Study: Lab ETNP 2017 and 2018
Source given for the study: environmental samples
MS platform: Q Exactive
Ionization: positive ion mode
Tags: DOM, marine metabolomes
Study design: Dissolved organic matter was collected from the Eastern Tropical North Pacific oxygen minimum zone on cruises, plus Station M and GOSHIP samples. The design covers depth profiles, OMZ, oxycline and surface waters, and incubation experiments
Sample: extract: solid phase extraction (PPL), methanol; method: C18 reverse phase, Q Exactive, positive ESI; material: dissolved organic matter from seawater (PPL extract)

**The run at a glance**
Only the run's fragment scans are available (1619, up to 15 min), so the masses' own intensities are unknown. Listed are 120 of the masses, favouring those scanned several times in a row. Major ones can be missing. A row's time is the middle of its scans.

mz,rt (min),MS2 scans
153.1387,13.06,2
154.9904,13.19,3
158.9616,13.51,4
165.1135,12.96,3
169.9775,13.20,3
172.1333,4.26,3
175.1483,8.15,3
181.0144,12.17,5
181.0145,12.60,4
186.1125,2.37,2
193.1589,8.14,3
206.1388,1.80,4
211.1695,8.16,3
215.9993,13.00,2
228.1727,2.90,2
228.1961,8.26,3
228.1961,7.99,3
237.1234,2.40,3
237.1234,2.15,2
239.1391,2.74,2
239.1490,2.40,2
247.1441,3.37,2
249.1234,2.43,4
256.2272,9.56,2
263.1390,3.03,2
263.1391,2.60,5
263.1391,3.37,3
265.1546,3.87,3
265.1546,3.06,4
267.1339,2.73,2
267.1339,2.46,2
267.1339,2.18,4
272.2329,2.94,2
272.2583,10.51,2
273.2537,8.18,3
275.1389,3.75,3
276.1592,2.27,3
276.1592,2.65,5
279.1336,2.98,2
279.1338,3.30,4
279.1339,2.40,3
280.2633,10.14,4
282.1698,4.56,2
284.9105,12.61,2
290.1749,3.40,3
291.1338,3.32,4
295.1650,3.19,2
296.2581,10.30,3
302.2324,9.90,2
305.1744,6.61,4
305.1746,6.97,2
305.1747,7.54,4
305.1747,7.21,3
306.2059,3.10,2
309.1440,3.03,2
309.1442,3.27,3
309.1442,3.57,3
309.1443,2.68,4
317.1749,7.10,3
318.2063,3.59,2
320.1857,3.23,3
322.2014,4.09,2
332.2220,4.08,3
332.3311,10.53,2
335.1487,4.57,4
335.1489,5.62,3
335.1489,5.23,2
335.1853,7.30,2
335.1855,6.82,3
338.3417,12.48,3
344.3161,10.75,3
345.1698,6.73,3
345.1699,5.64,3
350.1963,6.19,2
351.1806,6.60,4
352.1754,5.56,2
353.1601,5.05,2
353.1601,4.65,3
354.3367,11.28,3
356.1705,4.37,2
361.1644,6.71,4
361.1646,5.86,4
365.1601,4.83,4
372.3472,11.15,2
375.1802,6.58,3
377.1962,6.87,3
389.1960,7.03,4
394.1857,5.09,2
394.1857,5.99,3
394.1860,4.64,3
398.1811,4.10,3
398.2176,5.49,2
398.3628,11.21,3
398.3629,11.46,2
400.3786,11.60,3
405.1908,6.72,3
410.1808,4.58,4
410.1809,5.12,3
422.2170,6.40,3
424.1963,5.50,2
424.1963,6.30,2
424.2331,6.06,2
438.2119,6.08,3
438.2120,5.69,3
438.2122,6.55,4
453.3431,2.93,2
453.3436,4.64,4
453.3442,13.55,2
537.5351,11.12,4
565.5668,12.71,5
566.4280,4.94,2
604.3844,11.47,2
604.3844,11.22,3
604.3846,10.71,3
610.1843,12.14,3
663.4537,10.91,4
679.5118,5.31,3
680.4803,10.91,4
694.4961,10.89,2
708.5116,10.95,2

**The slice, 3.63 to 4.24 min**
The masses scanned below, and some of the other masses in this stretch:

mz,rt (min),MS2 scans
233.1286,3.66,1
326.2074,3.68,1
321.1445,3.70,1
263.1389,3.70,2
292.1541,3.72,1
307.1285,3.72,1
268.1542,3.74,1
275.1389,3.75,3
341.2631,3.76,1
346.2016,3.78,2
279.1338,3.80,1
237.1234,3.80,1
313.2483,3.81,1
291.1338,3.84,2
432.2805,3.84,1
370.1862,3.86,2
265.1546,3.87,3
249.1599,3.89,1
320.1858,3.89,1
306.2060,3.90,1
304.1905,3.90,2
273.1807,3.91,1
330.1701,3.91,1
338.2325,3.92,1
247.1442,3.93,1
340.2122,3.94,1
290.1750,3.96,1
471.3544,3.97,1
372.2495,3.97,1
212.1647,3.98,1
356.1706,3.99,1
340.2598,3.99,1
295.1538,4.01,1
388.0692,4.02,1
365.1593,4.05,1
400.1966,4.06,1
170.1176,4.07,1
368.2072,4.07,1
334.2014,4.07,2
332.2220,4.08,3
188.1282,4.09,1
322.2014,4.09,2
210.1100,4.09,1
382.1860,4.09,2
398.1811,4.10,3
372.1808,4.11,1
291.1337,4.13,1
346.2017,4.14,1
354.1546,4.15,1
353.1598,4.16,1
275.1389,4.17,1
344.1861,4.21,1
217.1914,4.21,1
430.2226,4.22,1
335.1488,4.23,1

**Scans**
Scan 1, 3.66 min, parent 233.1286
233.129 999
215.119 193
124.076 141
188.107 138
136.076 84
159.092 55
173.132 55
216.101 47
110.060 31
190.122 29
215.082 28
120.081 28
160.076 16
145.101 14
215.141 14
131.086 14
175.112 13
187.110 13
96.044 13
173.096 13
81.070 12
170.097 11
Ion formula C13H17N2O2+; adduct and structure open.
Assigned peaks: m/z 81.070 C6H9+ | m/z 96.044 C5H6NO+ | m/z 110.060 C6H8NO+ | m/z 120.081 C8H10N+ | m/z 124.076 C7H10NO+ | m/z 131.086 C10H11+ | m/z 136.076 C8H10NO+ | m/z 145.101 C11H13+ | m/z 159.092 C10H11N2+ | m/z 160.076 C10H10NO+ | m/z 170.097 C12H12N+ | m/z 173.096 C12H13O+ | m/z 175.112 C12H15O+ | m/z 188.107 C12H14NO+ | m/z 190.122 C12H16NO+ | m/z 215.119 C13H15N2O+ | m/z 233.129 precursor

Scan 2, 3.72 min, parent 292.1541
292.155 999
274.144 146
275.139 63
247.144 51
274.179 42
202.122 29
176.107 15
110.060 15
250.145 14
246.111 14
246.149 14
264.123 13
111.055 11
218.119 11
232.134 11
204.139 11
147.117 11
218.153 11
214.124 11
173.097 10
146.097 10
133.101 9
Ion formula C16H22NO4+; adduct and structure open.
Assigned peaks: m/z 110.060 C6H8NO+ | m/z 133.101 C10H13+ | m/z 146.097 C10H12N+ | m/z 147.117 C11H15+ | m/z 173.097 C12H13O+ | m/z 176.107 C11H14NO+ | m/z 202.122 C13H16NO+ | m/z 218.153 C14H20NO+ | m/z 246.149 C15H20NO2+ | m/z 250.145 C14H20NO3+ | m/z 264.123 C14H18NO4+ | m/z 274.144 C16H20NO3+ | m/z 292.155 precursor

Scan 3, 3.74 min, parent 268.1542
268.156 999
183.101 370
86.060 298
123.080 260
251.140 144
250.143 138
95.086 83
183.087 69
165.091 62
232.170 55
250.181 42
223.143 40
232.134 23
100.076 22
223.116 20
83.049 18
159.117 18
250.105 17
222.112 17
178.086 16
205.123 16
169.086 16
Ion formula C14H22NO4+; adduct and structure open.
Assigned peaks: m/z 83.049 C5H7O+ | m/z 86.060 C4H8NO+ | m/z 95.086 C7H11+ | m/z 100.076 C5H10NO+ | m/z 123.080 C8H11O+ | m/z 159.117 C12H15+ | m/z 165.091 C10H13O2+ | m/z 169.086 C9H13O3+ | m/z 178.086 C10H12NO2+ | m/z 183.101 C10H15O3+ | m/z 205.123 C13H17O2+ | m/z 222.112 C12H16NO3+ | m/z 250.143 C14H20NO3+ | m/z 268.156 precursor

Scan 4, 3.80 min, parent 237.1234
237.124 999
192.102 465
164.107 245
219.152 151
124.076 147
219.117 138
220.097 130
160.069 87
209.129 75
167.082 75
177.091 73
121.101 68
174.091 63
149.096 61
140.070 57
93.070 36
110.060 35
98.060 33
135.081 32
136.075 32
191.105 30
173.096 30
Ion formula C12H17N2O3+; adduct and structure open.
Assigned peaks: m/z 93.070 C7H9+ | m/z 98.060 C5H8NO+ | m/z 110.060 C6H8NO+ | m/z 121.101 C9H13+ | m/z 124.076 C7H10NO+ | m/z 135.081 C9H11O+ | m/z 136.075 C8H10NO+ | m/z 140.070 C7H10NO2+ | m/z 149.096 C10H13O+ | m/z 164.107 C10H14NO+ | m/z 167.082 C8H11N2O2+ | m/z 174.091 C11H12NO+ | m/z 177.091 C11H13O2+ | m/z 192.102 C11H14NO2+ | m/z 209.129 C11H17N2O2+ | m/z 220.097 C12H14NO3+ | m/z 237.124 precursor

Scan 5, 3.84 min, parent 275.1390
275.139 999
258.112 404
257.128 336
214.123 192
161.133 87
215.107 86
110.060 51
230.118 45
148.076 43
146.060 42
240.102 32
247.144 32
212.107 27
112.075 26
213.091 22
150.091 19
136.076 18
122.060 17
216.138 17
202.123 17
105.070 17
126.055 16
Ion formula C15H19N2O3+; adduct and structure open.
Assigned peaks: m/z 105.070 C8H9+ | m/z 110.060 C6H8NO+ | m/z 112.075 C6H10NO+ | m/z 122.060 C7H8NO+ | m/z 126.055 C6H8NO2+ | m/z 136.076 C8H10NO+ | m/z 146.060 C9H8NO+ | m/z 148.076 C9H10NO+ | m/z 150.091 C9H12NO+ | m/z 161.133 C12H17+ | m/z 202.123 C13H16NO+ | m/z 212.107 C14H14NO+ | m/z 213.091 C14H13O2+ | m/z 214.123 C14H16NO+ | m/z 215.107 C14H15O2+ | m/z 216.138 C14H18NO+ | m/z 230.118 C14H16NO2+ | m/z 240.102 C15H14NO2+ | m/z 247.144 C14H19N2O2+ | m/z 257.128 C15H17N2O2+ | m/z 258.112 C15H16NO3+ | m/z 275.139 precursor

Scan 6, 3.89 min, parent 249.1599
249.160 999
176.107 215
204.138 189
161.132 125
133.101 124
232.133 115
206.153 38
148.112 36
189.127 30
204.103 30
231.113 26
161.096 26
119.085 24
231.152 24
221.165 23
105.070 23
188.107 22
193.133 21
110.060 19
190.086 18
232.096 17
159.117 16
Ion formula C14H21N2O2+; adduct and structure open.
Assigned peaks: m/z 105.070 C8H9+ | m/z 110.060 C6H8NO+ | m/z 119.085 C9H11+ | m/z 133.101 C10H13+ | m/z 148.112 C10H14N+ | m/z 159.117 C12H15+ | m/z 161.096 C11H13O+ | m/z 161.132 C12H17+ | m/z 176.107 C11H14NO+ | m/z 188.107 C12H14NO+ | m/z 189.127 C13H17O+ | m/z 190.086 C11H12NO2+ | m/z 193.133 C11H17N2O+ | m/z 204.138 C13H18NO+ | m/z 206.153 C13H20NO+ | m/z 221.165 C13H21N2O+ | m/z 232.133 C14H18NO2+ | m/z 249.160 precursor

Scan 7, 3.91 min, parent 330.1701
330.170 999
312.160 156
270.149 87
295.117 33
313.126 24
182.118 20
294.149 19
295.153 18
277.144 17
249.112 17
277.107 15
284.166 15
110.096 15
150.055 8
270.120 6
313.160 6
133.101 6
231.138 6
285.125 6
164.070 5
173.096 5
Tentative composition C19H24NO4+.
Assigned peaks: m/z 110.096 C7H12N+ | m/z 150.055 C8H8NO2+ | m/z 182.118 C10H16NO2+ | m/z 249.112 C14H17O4+ | m/z 270.149 C17H20NO2+ | m/z 277.144 C16H21O4+ | m/z 284.166 C18H22NO2+ | m/z 294.149 C19H20NO2+ | m/z 312.160 C19H22NO3+ | m/z 330.170 precursor

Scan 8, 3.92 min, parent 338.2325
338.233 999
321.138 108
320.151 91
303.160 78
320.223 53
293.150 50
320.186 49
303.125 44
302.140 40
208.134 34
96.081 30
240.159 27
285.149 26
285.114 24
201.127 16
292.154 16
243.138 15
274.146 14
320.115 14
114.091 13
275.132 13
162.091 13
Tentative composition C19H32NO4+.

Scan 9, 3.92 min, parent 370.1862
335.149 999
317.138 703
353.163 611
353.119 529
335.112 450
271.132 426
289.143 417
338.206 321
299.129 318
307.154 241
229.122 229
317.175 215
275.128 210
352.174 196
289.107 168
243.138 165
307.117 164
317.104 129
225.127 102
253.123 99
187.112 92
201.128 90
C18H28NO7+; most likely C18H24O7 as [M+NH4]+. No structure assigned.
Assigned peaks: m/z 187.112 C13H15O+ | m/z 201.128 C14H17O+ | m/z 225.127 C16H17O+ | m/z 229.122 C15H17O2+ | m/z 243.138 C16H19O2+ | m/z 253.123 C17H17O2+ | m/z 271.132 C17H19O3+ | m/z 275.128 C16H19O4+ | m/z 289.107 C16H17O5+ | m/z 289.143 C17H21O4+ | m/z 299.129 C18H19O4+ | m/z 307.117 C16H19O6+ | m/z 307.154 C17H23O5+ | m/z 317.138 C18H21O5+ | m/z 335.149 C18H23O6+

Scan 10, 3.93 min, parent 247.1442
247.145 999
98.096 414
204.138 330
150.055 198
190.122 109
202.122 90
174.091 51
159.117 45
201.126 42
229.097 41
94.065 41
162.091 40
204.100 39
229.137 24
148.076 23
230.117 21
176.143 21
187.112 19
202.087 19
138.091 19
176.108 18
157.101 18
Ion formula C14H19N2O2+; adduct and structure open.
Assigned peaks: m/z 94.065 C6H8N+ | m/z 98.096 C6H12N+ | m/z 138.091 C8H12NO+ | m/z 148.076 C9H10NO+ | m/z 150.055 C8H8NO2+ | m/z 157.101 C12H13+ | m/z 159.117 C12H15+ | m/z 162.091 C10H12NO+ | m/z 174.091 C11H12NO+ | m/z 176.108 C11H14NO+ | m/z 176.143 C12H18N+ | m/z 187.112 C13H15O+ | m/z 190.122 C12H16NO+ | m/z 202.087 C12H12NO2+ | m/z 202.122 C13H16NO+ | m/z 204.138 C13H18NO+ | m/z 230.117 C14H16NO2+ | m/z 247.145 precursor

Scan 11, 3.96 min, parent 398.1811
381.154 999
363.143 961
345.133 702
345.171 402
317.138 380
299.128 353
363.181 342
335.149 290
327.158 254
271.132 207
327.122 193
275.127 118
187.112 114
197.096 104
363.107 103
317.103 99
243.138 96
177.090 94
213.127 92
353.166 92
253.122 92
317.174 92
C19H28NO8+; most likely C19H24O8 as [M+NH4]+. No structure assigned.
Assigned peaks: m/z 177.090 C11H13O2+ | m/z 187.112 C13H15O+ | m/z 197.096 C14H13O+ | m/z 213.127 C15H17O+ | m/z 243.138 C16H19O2+ | m/z 253.122 C17H17O2+ | m/z 299.128 C18H19O4+ | m/z 317.103 C17H17O6+ | m/z 317.138 C18H21O5+ | m/z 327.122 C19H19O5+ | m/z 335.149 C18H23O6+ | m/z 345.133 C19H21O6+ | m/z 363.143 C19H23O7+ | m/z 381.154 C19H25O8+

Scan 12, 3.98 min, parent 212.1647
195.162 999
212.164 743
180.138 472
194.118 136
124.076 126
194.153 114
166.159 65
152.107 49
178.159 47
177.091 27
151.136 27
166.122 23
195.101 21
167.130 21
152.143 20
Ion formula C12H22NO2+; adduct and structure open.
Assigned peaks: m/z 124.076 C7H10NO+ | m/z 152.107 C9H14NO+ | m/z 166.159 C11H20N+ | m/z 180.138 C11H18NO+ | m/z 194.153 C12H20NO+ | m/z 212.164 precursor

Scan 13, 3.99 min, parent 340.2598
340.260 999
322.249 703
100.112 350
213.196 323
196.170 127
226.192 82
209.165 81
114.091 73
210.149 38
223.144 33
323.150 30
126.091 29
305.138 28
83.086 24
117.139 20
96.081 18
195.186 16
C18H34N3O3+; most likely C18H33N3O3 as [M+H]+. No structure assigned.
Assigned peaks: m/z 100.112 C6H14N+ | m/z 114.091 C6H12NO+ | m/z 126.091 C7H12NO+ | m/z 196.170 C12H22NO+ | m/z 209.165 C12H21N2O+ | m/z 210.149 C12H20NO2+ | m/z 213.196 C12H25N2O+ | m/z 223.144 C12H19N2O2+ | m/z 226.192 C12H24N3O+ | m/z 322.249 C18H32N3O2+ | m/z 340.260 precursor
Structure candidates for C18H33N3O3 [M+H]+, most likely first: 0.17 O=C1CCCCCNC(=O)CCCCC(=O)NCCCCCCN1 (in silico) | 0.12 O=C1CCCCCNC(=O)CCCCCNC(=O)CCCCCN1 | 0.71 something else

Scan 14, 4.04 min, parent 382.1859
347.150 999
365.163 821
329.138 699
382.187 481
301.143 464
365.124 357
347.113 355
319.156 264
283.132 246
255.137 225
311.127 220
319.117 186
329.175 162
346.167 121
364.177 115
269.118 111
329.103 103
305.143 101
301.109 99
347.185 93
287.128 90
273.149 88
C19H28NO7+; most likely C19H24O7 as [M+NH4]+. No structure assigned.
Assigned peaks: m/z 255.137 C17H19O2+ | m/z 269.118 C17H17O3+ | m/z 273.149 C17H21O3+ | m/z 283.132 C18H19O3+ | m/z 287.128 C17H19O4+ | m/z 301.143 C18H21O4+ | m/z 311.127 C19H19O4+ | m/z 319.117 C17H19O6+ | m/z 329.138 C19H21O5+ | m/z 347.150 C19H23O6+ | m/z 382.187 precursor

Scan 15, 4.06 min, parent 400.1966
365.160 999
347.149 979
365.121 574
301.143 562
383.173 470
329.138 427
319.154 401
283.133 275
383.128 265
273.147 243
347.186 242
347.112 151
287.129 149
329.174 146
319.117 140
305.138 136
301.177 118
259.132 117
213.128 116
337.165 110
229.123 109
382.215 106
C19H30NO8+; most likely C19H26O8 as [M+NH4]+. No structure assigned.
Assigned peaks: m/z 213.128 C15H17O+ | m/z 259.132 C16H19O3+ | m/z 283.133 C18H19O3+ | m/z 287.129 C17H19O4+ | m/z 301.143 C18H21O4+ | m/z 305.138 C17H21O5+ | m/z 319.117 C17H19O6+ | m/z 319.154 C18H23O5+ | m/z 329.138 C19H21O5+ | m/z 337.165 C18H25O6+ | m/z 347.149 C19H23O6+ | m/z 365.160 C19H25O7+

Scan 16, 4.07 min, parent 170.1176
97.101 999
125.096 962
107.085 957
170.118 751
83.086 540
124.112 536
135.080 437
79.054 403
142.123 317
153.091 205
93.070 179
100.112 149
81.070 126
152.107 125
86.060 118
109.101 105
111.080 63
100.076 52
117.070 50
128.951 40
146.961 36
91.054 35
Ion formula C9H16NO2+; adduct and structure open.
Assigned peaks: m/z 79.054 C6H7+ | m/z 81.070 C6H9+ | m/z 83.086 C6H11+ | m/z 86.060 C4H8NO+ | m/z 93.070 C7H9+ | m/z 97.101 C7H13+ | m/z 100.076 C5H10NO+ | m/z 100.112 C6H14N+ | m/z 107.085 C8H11+ | m/z 109.101 C8H13+ | m/z 111.080 C7H11O+ | m/z 117.070 C9H9+ | m/z 124.112 C8H14N+ | m/z 125.096 C8H13O+ | m/z 135.080 C9H11O+ | m/z 142.123 C8H16NO+ | m/z 152.107 C9H14NO+ | m/z 153.091 C9H13O2+ | m/z 170.118 precursor

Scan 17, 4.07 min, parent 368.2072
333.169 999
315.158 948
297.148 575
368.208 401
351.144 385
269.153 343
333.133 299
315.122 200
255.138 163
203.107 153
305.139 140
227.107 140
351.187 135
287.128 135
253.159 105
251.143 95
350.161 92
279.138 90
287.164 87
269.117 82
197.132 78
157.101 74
C19H30NO6+; most likely C19H26O6 as [M+NH4]+. No structure assigned.
Assigned peaks: m/z 157.101 C12H13+ | m/z 197.132 C15H17+ | m/z 203.107 C13H15O2+ | m/z 251.143 C18H19O+ | m/z 253.159 C18H21O+ | m/z 255.138 C17H19O2+ | m/z 269.117 C17H17O3+ | m/z 269.153 C18H21O2+ | m/z 279.138 C19H19O2+ | m/z 287.128 C17H19O4+ | m/z 287.164 C18H23O3+ | m/z 297.148 C19H21O3+ | m/z 305.139 C17H21O5+ | m/z 333.169 C19H25O5+ | m/z 368.208 precursor

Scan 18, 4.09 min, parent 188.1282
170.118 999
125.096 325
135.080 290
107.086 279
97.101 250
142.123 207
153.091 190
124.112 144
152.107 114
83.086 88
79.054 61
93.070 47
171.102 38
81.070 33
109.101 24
Tentatively 9-amino-9-oxononanoic acid, NC(=O)CCCCCCCC(=O)O (C9H17NO3, [M+H]+).
Assigned peaks: m/z 79.054 C6H7+ | m/z 83.086 C6H11+ | m/z 93.070 C7H9+ | m/z 97.101 C7H13+ | m/z 107.086 C8H11+ | m/z 124.112 C8H14N+ | m/z 125.096 C8H13O+ | m/z 135.080 C9H11O+ | m/z 142.123 C8H16NO+ | m/z 152.107 C9H14NO+ | m/z 153.091 C9H13O2+ | m/z 170.118 C9H16NO2+
Structure candidates for C9H17NO3 [M+H]+, most likely first: 0.53 9-amino-9-oxononanoic acid, NC(=O)CCCCCCCC(=O)O | 0.07 8-amino-7-oxononanoic acid, CC(N)C(=O)CCCCCC(=O)O | 0.05 8-amino-2-methyl-8-oxooctanoic acid, CC(CCCCCC(N)=O)C(=O)O | 0.35 something else

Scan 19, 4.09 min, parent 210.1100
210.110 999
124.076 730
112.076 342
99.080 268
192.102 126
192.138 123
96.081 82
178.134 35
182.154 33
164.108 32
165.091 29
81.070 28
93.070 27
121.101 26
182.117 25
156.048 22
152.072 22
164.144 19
Elutes with scan 18, and together they fit one molecule, C9H17NO3, as [M+H]+ there and [M+Na]+ here. That would make the ion C9H17NNaO3+.
Assigned peaks: m/z 96.081 C6H10N+ | m/z 99.080 C6H11O+ | m/z 112.076 C6H10NO+ | m/z 124.076 C7H10NO+ | m/z 210.110 precursor

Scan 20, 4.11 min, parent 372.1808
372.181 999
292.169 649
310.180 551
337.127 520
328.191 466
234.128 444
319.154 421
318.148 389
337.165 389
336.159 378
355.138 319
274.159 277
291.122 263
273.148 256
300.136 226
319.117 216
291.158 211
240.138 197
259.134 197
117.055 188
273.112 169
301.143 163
C21H26NO5+; most likely C21H25NO5 as [M+H]+. No structure assigned.
Assigned peaks: m/z 117.055 C5H9O3+ | m/z 234.128 C17H16N+ | m/z 240.138 C16H18NO+ | m/z 273.112 C16H17O4+ | m/z 273.148 C17H21O3+ | m/z 274.159 C20H20N+ | m/z 291.122 C16H19O5+ | m/z 291.158 C17H23O4+ | m/z 292.169 C20H22NO+ | m/z 300.136 C18H20O4+• | m/z 301.143 C18H21O4+ | m/z 310.180 C20H24NO2+ | m/z 318.148 C21H20NO2+ | m/z 319.154 C18H23O5+ | m/z 328.191 C20H26NO3+ | m/z 336.159 C21H22NO3+ | m/z 372.181 precursor

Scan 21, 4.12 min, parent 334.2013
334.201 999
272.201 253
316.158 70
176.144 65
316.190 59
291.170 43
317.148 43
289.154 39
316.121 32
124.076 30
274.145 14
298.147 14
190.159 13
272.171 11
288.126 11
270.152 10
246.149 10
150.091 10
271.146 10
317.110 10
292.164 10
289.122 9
C19H28NO4+; most likely C19H27NO4 as [M+H]+. No structure assigned.
Assigned peaks: m/z 124.076 C7H10NO+ | m/z 176.144 C12H18N+ | m/z 190.159 C13H20N+ | m/z 246.149 C15H20NO2+ | m/z 272.201 C18H26NO+ | m/z 274.145 C16H20NO3+ | m/z 316.190 C19H26NO3+ | m/z 334.201 precursor

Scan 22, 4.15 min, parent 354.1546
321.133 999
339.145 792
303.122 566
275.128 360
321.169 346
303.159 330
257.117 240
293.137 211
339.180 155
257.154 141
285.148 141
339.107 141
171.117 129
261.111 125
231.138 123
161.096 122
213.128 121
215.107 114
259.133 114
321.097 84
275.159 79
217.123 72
Tentative composition C17H24NO7+.

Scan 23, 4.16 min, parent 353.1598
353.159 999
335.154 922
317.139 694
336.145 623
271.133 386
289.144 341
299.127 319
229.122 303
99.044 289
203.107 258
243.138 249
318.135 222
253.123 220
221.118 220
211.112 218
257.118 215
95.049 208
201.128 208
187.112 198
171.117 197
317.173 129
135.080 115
C18H25O7+; most likely C18H24O7 as [M+H]+. No structure assigned.
Assigned peaks: m/z 95.049 C6H7O+ | m/z 99.044 C5H7O2+ | m/z 135.080 C9H11O+ | m/z 171.117 C13H15+ | m/z 187.112 C13H15O+ | m/z 201.128 C14H17O+ | m/z 203.107 C13H15O2+ | m/z 211.112 C15H15O+ | m/z 221.118 C13H17O3+ | m/z 229.122 C15H17O2+ | m/z 243.138 C16H19O2+ | m/z 253.123 C17H17O2+ | m/z 257.118 C16H17O3+ | m/z 271.133 C17H19O3+ | m/z 289.144 C17H21O4+ | m/z 299.127 C18H19O4+ | m/z 317.139 C18H21O5+ | m/z 353.159 precursor

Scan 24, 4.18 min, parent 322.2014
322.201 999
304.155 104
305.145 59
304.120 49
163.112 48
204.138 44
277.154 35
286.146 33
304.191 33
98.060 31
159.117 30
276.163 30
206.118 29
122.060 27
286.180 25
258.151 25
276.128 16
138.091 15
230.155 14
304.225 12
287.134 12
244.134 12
Tentative composition C18H28NO4+.

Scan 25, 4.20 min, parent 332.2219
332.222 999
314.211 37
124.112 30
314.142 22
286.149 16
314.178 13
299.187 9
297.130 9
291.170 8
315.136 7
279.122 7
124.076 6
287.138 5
Tentative composition C20H30NO3+.

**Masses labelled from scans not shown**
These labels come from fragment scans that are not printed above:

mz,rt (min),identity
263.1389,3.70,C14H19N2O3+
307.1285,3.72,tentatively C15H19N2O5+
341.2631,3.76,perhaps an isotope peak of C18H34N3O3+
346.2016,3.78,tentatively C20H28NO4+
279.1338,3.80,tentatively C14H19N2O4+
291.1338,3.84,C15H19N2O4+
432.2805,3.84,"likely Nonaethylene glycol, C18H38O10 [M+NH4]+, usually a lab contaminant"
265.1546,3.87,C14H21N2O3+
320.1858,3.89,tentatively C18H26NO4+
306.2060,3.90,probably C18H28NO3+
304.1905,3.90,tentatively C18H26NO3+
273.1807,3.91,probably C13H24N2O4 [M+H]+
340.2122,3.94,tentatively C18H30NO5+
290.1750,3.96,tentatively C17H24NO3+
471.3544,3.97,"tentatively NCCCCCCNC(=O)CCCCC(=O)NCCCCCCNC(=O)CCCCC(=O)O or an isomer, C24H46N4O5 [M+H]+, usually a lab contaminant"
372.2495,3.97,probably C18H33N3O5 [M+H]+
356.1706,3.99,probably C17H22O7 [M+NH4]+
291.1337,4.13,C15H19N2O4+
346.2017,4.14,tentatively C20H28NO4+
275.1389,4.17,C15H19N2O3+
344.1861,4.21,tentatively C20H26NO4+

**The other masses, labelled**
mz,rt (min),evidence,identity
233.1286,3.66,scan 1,C13H17N2O2+
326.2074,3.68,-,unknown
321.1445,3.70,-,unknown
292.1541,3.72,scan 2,C16H22NO4+
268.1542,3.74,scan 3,C14H22NO4+
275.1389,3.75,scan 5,C15H19N2O3+
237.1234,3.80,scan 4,C12H17N2O3+
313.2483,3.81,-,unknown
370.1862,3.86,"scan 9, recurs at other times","probably C18H24O7 [M+NH4]+ (perhaps background, or a peak's tail)"
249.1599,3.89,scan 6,C14H21N2O2+
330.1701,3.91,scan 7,tentatively C19H24NO4+
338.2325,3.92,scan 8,tentatively C19H32NO4+
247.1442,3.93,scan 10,C14H19N2O2+
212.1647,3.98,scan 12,C12H22NO2+
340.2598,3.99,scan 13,probably C18H33N3O3 [M+H]+
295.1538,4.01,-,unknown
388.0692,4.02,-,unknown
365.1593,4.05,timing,probably [M+H-H2O]+ of the molecule that gives 400.1966 (C19H26O8)
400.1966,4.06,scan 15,probably C19H26O8 [M+NH4]+
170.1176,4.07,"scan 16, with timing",probably [M+H-H2O]+ of the molecule that gives 188.1282 (tentatively 9-amino-9-oxononanoic acid)
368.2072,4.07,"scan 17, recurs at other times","probably C19H26O6 [M+NH4]+ (perhaps background, or a peak's tail)"
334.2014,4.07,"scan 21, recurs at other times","probably C19H27NO4 [M+H]+ (perhaps background, or a peak's tail)"
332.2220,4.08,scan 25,tentatively C20H30NO3+
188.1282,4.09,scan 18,"tentatively 9-amino-9-oxononanoic acid, C9H17NO3 [M+H]+"
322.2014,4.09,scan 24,tentatively C18H28NO4+
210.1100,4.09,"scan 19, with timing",probably [M+Na]+ of the molecule that gives 188.1282 (tentatively 9-amino-9-oxononanoic acid)
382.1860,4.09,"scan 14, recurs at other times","probably C19H24O7 [M+NH4]+ (perhaps background, or a peak's tail)"
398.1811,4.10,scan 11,probably C19H24O8 [M+NH4]+
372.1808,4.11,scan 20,probably C21H25NO5 [M+H]+
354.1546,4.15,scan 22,tentatively C17H24NO7+
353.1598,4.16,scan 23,probably C18H24O7 [M+H]+
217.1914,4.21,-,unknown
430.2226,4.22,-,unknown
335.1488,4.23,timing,probably [M+H-H2O]+ of the molecule that gives 353.1598 (C18H24O7)

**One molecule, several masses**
- At 4.06 min, 2 masses probably come from one molecule, C19H26O8: 400.1966 [M+NH4]+ and 365.1593 [M+H-H2O]+.
- At 4.09 min, 3 masses probably come from one molecule, tentatively 9-amino-9-oxononanoic acid (C9H17NO3): 188.1282 [M+H]+, 210.1100 [M+Na]+ and 170.1176 [M+H-H2O]+.
- At 4.16 min, 2 masses probably come from one molecule, C18H24O7: 353.1598 [M+H]+ and 335.1488 [M+H-H2O]+.